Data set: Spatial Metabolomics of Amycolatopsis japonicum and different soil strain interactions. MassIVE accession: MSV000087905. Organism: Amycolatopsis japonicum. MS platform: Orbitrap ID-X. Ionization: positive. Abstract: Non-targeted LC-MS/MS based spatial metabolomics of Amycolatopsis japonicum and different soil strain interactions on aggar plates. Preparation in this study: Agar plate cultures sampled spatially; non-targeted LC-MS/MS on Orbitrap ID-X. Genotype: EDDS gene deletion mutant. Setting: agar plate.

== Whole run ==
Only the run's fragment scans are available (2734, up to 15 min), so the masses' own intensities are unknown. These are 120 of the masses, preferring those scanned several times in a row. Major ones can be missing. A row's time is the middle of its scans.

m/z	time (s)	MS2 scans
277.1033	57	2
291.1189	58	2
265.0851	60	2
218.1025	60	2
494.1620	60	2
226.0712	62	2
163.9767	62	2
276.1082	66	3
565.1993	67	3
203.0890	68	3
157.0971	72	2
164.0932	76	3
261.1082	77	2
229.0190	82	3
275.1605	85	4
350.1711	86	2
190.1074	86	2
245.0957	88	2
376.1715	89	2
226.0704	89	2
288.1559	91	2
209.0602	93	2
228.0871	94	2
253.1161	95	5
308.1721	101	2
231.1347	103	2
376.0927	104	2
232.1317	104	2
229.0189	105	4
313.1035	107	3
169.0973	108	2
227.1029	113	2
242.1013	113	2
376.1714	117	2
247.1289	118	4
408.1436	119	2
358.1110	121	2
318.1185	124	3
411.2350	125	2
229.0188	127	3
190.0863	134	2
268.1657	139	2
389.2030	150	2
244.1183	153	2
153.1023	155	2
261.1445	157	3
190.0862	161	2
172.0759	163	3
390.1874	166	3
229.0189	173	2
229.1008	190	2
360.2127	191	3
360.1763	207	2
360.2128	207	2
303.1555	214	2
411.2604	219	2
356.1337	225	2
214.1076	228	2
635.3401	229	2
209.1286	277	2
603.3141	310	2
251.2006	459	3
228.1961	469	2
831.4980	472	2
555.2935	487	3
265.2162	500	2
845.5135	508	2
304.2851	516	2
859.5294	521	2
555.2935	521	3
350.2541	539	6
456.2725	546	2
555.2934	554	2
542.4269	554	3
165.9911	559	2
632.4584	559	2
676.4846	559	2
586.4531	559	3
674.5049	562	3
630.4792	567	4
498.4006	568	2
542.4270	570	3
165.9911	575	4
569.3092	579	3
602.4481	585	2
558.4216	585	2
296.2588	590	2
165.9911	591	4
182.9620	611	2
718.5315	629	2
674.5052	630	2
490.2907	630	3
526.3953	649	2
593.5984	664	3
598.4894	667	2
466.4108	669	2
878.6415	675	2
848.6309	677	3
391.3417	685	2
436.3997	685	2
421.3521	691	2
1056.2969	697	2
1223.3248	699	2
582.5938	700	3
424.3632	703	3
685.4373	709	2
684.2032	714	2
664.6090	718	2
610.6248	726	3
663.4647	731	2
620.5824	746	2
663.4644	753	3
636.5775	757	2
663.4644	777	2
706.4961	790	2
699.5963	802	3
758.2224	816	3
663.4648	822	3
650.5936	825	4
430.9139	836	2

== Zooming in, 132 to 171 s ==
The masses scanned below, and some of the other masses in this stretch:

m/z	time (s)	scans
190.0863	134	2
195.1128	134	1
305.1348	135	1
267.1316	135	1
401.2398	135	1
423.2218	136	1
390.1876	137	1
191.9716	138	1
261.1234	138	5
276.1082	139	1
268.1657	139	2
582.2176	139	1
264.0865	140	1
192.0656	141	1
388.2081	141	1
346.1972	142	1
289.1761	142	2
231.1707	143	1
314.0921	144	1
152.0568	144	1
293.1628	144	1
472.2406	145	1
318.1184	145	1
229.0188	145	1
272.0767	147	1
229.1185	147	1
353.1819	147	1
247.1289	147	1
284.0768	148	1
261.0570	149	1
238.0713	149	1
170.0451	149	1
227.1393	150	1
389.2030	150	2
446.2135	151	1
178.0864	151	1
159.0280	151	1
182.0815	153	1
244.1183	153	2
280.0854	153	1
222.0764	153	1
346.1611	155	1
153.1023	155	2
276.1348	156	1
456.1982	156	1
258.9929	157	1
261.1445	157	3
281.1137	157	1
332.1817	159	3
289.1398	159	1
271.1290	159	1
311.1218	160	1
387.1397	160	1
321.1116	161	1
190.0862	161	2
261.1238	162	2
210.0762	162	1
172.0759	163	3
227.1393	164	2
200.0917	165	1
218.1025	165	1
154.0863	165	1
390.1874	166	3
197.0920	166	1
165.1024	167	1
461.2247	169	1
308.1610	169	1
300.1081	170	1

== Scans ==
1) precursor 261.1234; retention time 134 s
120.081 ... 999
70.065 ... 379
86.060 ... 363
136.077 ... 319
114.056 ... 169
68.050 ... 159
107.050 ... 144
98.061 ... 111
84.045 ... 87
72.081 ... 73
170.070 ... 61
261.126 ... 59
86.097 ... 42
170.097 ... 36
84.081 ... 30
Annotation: Fragment formulas: 120.081 C8H10N+, 86.060 C4H8NO+, 70.065 C4H8N+. Ion C14H17N2O3+, likely [M+H]+ of C14H16N2O3; structure open. Class: Carboxylic acids and derivatives.

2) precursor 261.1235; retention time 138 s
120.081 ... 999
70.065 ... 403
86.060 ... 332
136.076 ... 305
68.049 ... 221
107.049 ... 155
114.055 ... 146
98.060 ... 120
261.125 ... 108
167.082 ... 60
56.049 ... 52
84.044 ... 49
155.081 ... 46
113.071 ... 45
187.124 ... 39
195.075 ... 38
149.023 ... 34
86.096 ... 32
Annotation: Fragments: 136.076 C8H10NO+, 120.081 C8H10N+, 86.060 C4H8NO+, 70.065 C4H8N+. The ion is C14H17N2O3+. Class: Carboxylic acids and derivatives.

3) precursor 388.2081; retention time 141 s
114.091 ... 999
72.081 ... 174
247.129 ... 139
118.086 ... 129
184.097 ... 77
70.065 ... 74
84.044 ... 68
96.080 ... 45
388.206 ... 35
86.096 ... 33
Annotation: Ranked ion formulas (unconfirmed): C17H30N3O7+ 0.82. The first would be C17H29N3O7 as [M+H]+. If C17H30N3O7+: peaks explained: 247.129 C10H19N2O5+, 118.086 C5H12NO2+, 114.091 C6H12NO+, 72.081 C4H10N+. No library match.

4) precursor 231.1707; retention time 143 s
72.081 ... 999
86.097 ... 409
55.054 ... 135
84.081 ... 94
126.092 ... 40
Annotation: Fragments: 86.097 C5H12N+, 84.081 C5H10N+, 72.081 C4H10N+, 55.054 C4H7+. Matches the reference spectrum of ValylIsoleucine. Formula C11H22N2O3, ion [M+H]+, structure CCC(C)C(NC(=O)C(N)C(C)C)C(=O)O. Regioisomers cannot be ruled out by MS2.

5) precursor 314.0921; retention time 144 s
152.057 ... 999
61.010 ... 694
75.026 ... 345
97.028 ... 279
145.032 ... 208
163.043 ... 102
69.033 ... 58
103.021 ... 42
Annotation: Fragments: 152.057 C5H6N5O+, 97.028 C5H5O2+, 75.026 C3H7S+, 61.010 C2H5S+. [M+H]+ of C11H15N5O4S; best candidate, uncertain: CSCC1OC(n2cnc3c(=O)[nH]c(N)nc32)C(O)C1O. Class: 5'-deoxyribonucleosides.
Structure candidates for C11H15N5O4S [M+H]+, most likely first:
CSCC1OC(n2cnc3c(=O)[nH]c(N)nc32)C(O)C1O: 0.51
CSCC1OC(n2c(=O)[nH]c3c(N)ncnc32)C(O)C1O: 0.04
none of these: 0.45

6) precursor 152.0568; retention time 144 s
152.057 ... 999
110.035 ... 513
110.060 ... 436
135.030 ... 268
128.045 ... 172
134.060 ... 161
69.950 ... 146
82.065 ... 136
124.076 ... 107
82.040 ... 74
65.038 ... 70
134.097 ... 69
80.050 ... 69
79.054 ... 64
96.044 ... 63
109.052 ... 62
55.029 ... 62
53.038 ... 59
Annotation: Neutral losses: NH3 to 135.030, HNCO to 109.052. Peaks explained: 135.030 C5H3N4O+, 110.035 C4H4N3O+, 82.040 C3H4N3+. The ion is C5H6N5O+.

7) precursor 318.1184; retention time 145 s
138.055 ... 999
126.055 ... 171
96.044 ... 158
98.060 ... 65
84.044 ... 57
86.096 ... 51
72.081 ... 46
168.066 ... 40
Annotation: Fragments: 138.055 C7H8NO2+, 126.055 C6H8NO2+, 98.060 C5H8NO+, 96.044 C5H6NO+. Best ion formula, uncertain: C13H20NO8+.

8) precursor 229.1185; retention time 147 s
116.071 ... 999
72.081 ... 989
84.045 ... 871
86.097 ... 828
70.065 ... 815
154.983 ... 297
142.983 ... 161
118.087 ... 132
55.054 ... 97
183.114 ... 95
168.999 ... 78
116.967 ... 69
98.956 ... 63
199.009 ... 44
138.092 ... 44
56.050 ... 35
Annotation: Assigned product ions: 116.071 C5H10NO2+, 84.045 C4H6NO+, 72.081 C4H10N+. [M+H]+ of C10H16N2O4; a weak lead is Pyroglutamylvaline, CC(C)C(NC(=O)C1CCC(=O)N1)C(=O)O or something close to it.
Structure candidates for C10H16N2O4 [M+H]+, most likely first:
Pyroglutamylvaline, CC(C)C(NC(=O)C1CCC(=O)N1)C(=O)O: 0.25
3-(3,6-dioxo-5-propan-2-ylpiperazin-2-yl)propanoic acid, CC(C)C1NC(=O)C(CCC(=O)O)NC1=O: 0.10
none of these: 0.65

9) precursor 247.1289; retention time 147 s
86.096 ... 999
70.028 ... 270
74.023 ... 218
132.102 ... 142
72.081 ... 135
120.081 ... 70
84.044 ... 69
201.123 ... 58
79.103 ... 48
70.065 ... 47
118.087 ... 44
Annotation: Assigned product ions: 86.096 C5H12N+, 70.028 C3H4NO+. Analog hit: gamma-Glutamyl-2-aminobutyric acid | CCC(NC(=O)CCC(N)C(=O)O)C(=O)O | [M+H]+ | delta +14.0157 | +CH2. Ion C10H19N2O5+, neutral C10H18N2O5. Likely change: one more CH2 (methylated form or homolog). Treat the relationship as a lead only.

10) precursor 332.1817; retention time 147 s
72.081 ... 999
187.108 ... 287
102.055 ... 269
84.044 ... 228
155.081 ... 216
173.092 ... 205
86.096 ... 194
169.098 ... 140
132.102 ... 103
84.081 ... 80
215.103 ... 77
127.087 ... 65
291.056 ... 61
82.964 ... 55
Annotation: Fragments: 187.108 C8H15N2O3+, 102.055 C4H8NO2+, 72.081 C4H10N+. Ion C14H26N3O6+, likely [M+H]+ of C14H25N3O6; structure open.

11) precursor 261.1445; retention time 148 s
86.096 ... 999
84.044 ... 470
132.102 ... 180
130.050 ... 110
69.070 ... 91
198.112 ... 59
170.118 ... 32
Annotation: Peaks explained: 86.096 C5H12N+, 84.044 C4H6NO+. gamma-Glutamylleucine, C11H20N2O5, [M+H]+, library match (level 2). SMILES OC(=O)C(CC(C)C)NC(=O)CCC(N)C(=O)O Isomers are not excluded.

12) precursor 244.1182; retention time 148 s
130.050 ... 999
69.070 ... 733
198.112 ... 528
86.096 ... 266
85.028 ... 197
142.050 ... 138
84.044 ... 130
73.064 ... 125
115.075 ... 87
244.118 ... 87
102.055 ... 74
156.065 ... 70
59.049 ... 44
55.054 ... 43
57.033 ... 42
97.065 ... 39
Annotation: Elutes with scan 11, and the two masses fit one molecule, C11H20N2O5, as [M+H]+ there and [M+H-NH3]+ here. The ion is then C11H18NO5+.

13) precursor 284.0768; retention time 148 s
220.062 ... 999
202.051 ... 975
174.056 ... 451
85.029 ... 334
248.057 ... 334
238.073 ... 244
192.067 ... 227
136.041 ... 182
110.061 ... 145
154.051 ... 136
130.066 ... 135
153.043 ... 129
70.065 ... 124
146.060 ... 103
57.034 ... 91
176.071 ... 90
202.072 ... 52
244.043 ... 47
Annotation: The ion is C12H14NO7+. This scan alone may not settle the call.

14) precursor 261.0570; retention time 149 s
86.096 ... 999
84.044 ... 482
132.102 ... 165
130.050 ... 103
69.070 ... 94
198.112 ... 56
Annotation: Formula: undetermined. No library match.

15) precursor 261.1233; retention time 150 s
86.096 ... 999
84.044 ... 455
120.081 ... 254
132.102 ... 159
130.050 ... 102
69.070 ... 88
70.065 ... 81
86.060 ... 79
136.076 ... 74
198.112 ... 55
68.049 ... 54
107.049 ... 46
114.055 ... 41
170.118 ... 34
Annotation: Assigned ions: 86.096 C5H12N+, 84.044 C4H6NO+. The ion is C14H17N2O3+.

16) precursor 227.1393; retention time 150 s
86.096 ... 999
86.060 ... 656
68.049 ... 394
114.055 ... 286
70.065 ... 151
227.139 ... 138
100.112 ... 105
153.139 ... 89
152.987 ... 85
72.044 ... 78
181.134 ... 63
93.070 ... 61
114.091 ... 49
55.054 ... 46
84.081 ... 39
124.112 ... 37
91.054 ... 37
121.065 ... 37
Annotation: Peaks explained: 153.139 C9H17N2+, 114.055 C5H8NO2+, 86.096 C5H12N+, 86.060 C4H8NO+, 70.065 C4H8N+, 68.049 C4H6N+. [M+H]+ of C11H18N2O3. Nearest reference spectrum cyclo(L-Leu-L-4-Hyp), CC(C)CC1NC(=O)C2CC(O)CN2C1=O; the fit is partial, so an isomer is as likely.

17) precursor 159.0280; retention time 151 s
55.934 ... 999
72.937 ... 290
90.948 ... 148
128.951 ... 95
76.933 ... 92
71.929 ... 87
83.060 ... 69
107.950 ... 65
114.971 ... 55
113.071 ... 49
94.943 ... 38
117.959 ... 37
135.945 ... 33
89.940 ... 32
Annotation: Reads as inorganic or metal-containing ion.

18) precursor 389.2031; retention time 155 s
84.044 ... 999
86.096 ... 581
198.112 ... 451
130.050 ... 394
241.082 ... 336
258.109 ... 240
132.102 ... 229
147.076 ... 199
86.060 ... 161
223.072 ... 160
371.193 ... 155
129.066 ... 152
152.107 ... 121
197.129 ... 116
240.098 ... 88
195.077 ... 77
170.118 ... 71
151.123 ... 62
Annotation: Ion C16H29N4O7+, likely [M+H]+ of C16H28N4O7; structure open.
Structure candidates for C16H28N4O7 [M+H]+, most likely first:
Glu-Gln-Leu, CC(C)CC(NC(=O)C(CCC(N)=O)NC(=O)C(N)CCC(=O)O)C(=O)O: 0.13
none of these: 0.87

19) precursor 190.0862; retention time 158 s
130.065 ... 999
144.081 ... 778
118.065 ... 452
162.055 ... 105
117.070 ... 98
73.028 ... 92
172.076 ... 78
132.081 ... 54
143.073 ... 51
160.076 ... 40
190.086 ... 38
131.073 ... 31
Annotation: Assigned product ions: 144.081 C10H10N+, 130.065 C9H8N+. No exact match. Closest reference: Indolelactic acid, O=C(O)C(O)Cc1c[nH]c2ccccc12 ([M+H]+ 206.0812), shifted by -15.9949 (-O). Formula C11H11NO2, [M+H]+. The scaffold is a hypothesis.

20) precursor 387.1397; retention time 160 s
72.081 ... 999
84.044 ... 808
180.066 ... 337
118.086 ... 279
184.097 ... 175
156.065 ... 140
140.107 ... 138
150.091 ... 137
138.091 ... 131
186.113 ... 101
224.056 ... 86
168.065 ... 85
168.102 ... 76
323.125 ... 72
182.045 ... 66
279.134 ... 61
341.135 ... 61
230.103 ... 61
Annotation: Assigned product ions: 84.044 C4H6NO+, 72.081 C4H10N+. Ion C16H23N2O9+, likely [M+H]+ of C16H22N2O9; structure open.

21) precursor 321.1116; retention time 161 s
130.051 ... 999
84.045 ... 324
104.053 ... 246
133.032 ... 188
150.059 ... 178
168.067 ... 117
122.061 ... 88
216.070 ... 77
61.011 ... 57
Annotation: Best ion formula, uncertain: C12H21N2O6S+. This ion alone may not settle the call.

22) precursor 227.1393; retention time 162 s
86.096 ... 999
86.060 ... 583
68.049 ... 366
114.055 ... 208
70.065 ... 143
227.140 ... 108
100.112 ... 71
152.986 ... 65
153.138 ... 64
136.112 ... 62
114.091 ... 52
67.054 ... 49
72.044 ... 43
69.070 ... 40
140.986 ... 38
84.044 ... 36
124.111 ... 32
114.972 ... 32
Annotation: Assigned ions: 86.096 C5H12N+, 86.060 C4H8NO+. Tentative: cyclo(L-Leu-L-4-Hyp) (C11H18N2O3, [M+H]+), C1(CC(C)C)NC(=O)C2CC(O)CN2C1=O, or a close isomer.

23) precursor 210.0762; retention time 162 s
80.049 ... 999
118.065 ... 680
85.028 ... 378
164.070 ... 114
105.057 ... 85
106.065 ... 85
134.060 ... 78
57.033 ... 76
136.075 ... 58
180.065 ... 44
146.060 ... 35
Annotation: Fragments: 118.065 C8H8N+, 80.049 C5H6N+. The ion is C10H12NO4+.

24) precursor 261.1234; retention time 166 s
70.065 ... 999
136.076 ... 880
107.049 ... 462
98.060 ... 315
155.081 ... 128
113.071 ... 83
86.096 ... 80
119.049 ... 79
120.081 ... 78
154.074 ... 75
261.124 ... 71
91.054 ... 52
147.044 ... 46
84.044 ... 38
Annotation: Characteristic ions: 136.076 tyrosine immonium, 107.049 hydroxybenzyl, 70.065 pyrrolinium (proline/pyrrolidine immonium). Putatively cyclo(tyrosyl-prolyl) (C14H16N2O3, [M+H]+): O=C1C(Cc2ccc(O)cc2)N=C(O)C2CCCN12

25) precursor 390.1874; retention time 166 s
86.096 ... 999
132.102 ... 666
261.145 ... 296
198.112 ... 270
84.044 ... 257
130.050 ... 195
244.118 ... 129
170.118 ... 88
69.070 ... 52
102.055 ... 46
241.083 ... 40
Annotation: Assigned ions: 132.102 C6H14NO2+, 86.096 C5H12N+. Ion C16H28N3O8+, likely [M+H]+ of C16H27N3O8; structure open.
Structure candidates for C16H27N3O8 [M+H]+, most likely first:
CC(C)CC(NC(=O)CCC(NC(=O)CCC(N)C(=O)O)C(=O)O)C(=O)O (in silico): 0.19
none of these: 0.81

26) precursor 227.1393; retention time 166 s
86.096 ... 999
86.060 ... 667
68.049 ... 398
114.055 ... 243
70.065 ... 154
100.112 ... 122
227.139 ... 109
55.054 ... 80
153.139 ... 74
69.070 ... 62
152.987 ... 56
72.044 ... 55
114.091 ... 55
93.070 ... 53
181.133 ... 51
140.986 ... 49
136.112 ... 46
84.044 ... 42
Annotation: Characteristic ions: 86.096 leucine/isoleucine immonium. Level 3: C11H18N2O3 | [M+H]+ | cyclo(L-Leu-L-4-Hyp) or isomer | C1C(O)CN2C(=O)C(CC(C)C)NC(=O)C12

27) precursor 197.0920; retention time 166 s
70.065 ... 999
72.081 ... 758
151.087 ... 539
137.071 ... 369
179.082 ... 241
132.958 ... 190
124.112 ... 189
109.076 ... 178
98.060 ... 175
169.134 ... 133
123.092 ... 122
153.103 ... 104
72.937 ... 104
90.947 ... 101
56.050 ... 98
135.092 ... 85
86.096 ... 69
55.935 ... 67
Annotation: Assigned ions: 179.082 C9H11N2O2+, 151.087 C8H11N2O+, 137.071 C7H9N2O+, 109.076 C6H9N2+, 72.081 C4H10N+, 70.065 C4H8N+. The ion is C9H13N2O3+.

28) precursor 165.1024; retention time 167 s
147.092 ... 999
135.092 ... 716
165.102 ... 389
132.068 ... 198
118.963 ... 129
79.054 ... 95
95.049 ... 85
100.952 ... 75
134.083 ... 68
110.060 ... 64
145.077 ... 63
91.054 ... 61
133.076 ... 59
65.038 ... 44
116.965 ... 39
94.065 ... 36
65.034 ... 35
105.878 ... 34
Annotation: The ion is C9H13N2O+.

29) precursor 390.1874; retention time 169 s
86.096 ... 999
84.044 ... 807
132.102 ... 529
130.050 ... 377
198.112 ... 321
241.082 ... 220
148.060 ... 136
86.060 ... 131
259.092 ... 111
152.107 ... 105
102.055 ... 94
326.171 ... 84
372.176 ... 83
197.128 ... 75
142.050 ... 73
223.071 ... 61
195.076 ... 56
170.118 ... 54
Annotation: Assigned product ions: 132.102 C6H14NO2+, 86.096 C5H12N+, 84.044 C4H6NO+. Ion C16H28N3O8+, likely [M+H]+ of C16H27N3O8; structure open. Class: Carboxylic acids and derivatives.

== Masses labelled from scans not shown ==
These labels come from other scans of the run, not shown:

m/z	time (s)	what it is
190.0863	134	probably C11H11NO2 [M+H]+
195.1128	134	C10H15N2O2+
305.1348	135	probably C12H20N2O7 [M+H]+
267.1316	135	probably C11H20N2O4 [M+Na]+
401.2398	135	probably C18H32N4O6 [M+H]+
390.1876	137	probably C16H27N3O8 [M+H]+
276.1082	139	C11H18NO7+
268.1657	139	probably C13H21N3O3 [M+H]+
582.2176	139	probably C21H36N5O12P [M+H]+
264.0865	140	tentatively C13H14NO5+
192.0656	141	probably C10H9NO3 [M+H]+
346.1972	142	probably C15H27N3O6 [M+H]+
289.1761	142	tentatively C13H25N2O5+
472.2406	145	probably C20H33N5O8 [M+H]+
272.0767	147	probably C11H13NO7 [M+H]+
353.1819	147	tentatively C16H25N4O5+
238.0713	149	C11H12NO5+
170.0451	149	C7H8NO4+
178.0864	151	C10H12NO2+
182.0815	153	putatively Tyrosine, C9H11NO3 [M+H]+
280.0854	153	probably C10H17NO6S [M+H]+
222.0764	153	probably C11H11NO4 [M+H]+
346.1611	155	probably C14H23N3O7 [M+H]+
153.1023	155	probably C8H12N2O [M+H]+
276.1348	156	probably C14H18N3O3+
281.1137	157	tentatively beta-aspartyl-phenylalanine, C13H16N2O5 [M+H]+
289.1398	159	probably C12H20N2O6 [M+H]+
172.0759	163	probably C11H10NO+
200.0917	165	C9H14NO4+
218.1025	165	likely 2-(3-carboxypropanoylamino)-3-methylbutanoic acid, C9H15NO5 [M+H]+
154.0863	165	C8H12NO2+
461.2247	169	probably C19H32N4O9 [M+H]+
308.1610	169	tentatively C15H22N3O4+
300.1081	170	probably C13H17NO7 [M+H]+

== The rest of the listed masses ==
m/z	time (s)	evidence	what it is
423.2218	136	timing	probably [M+Na]+ of the molecule that gives 401.2398 (C18H32N4O6)
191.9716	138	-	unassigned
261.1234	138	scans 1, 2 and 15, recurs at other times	probably C14H16N2O3 [M+H]+ (perhaps background, or a peak's tail)
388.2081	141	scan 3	unassigned
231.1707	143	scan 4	putatively ValylIsoleucine or an isomer, C11H22N2O3 [M+H]+
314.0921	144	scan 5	tentatively CSCC1OC(n2cnc3c(=O)[nH]c(N)nc32)C(O)C1O, C11H15N5O4S [M+H]+
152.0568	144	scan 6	probably C5H6N5O+
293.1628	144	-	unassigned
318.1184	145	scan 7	tentatively C13H20NO8+
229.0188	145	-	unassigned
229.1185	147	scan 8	tentatively Pyroglutamylvaline or an isomer, C10H16N2O4 [M+H]+
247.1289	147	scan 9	probably C10H18N2O5 [M+H]+
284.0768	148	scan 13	probably C12H14NO7+
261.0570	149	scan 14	unassigned
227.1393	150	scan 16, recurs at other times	tentatively cyclo(L-Leu-L-4-Hyp) or an isomer, C11H18N2O3 [M+H]+ (perhaps background, or a peak's tail)
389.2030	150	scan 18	probably C16H28N4O7 [M+H]+
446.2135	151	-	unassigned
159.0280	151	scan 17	probably an inorganic or metal-containing ion
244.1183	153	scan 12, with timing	probably [M+H-NH3]+ of the molecule that gives 261.1445 (putatively gamma-Glutamylleucine or an isomer)
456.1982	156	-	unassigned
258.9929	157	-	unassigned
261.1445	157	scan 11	putatively gamma-Glutamylleucine or an isomer, C11H20N2O5 [M+H]+
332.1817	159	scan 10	probably C14H25N3O6 [M+H]+
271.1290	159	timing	probably [M+H-H2O]+ of the molecule that gives 289.1398 (C12H20N2O6)
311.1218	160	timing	probably [M+Na]+ of the molecule that gives 289.1398 (C12H20N2O6)
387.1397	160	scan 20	probably C16H22N2O9 [M+H]+
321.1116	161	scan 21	tentatively C12H21N2O6S+
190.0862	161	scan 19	probably C11H11NO2 [M+H]+
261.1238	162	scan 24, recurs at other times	putatively cyclo(tyrosyl-prolyl), C14H16N2O3 [M+H]+ (perhaps background, or a peak's tail)
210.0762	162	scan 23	C10H12NO4+
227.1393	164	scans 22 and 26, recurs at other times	tentatively cyclo(L-Leu-L-4-Hyp) or an isomer, C11H18N2O3 [M+H]+ (perhaps background, or a peak's tail)
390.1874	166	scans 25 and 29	probably C16H27N3O8 [M+H]+
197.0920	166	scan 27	C9H13N2O3+
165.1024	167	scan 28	C9H13N2O+

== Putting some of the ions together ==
- At 135 s, 2 masses probably come from one molecule, C18H32N4O6: 401.2398 [M+H]+ and 423.2218 [M+Na]+.
- At 157 s, 2 masses probably come from one molecule, putatively gamma-Glutamylleucine or an isomer (C11H20N2O5): 261.1445 [M+H]+ and 244.1183 [M+H-NH3]+.
- At 159 s, 3 masses probably come from one molecule, C12H20N2O6: 289.1398 [M+H]+, 311.1218 [M+Na]+ and 271.1290 [M+H-H2O]+.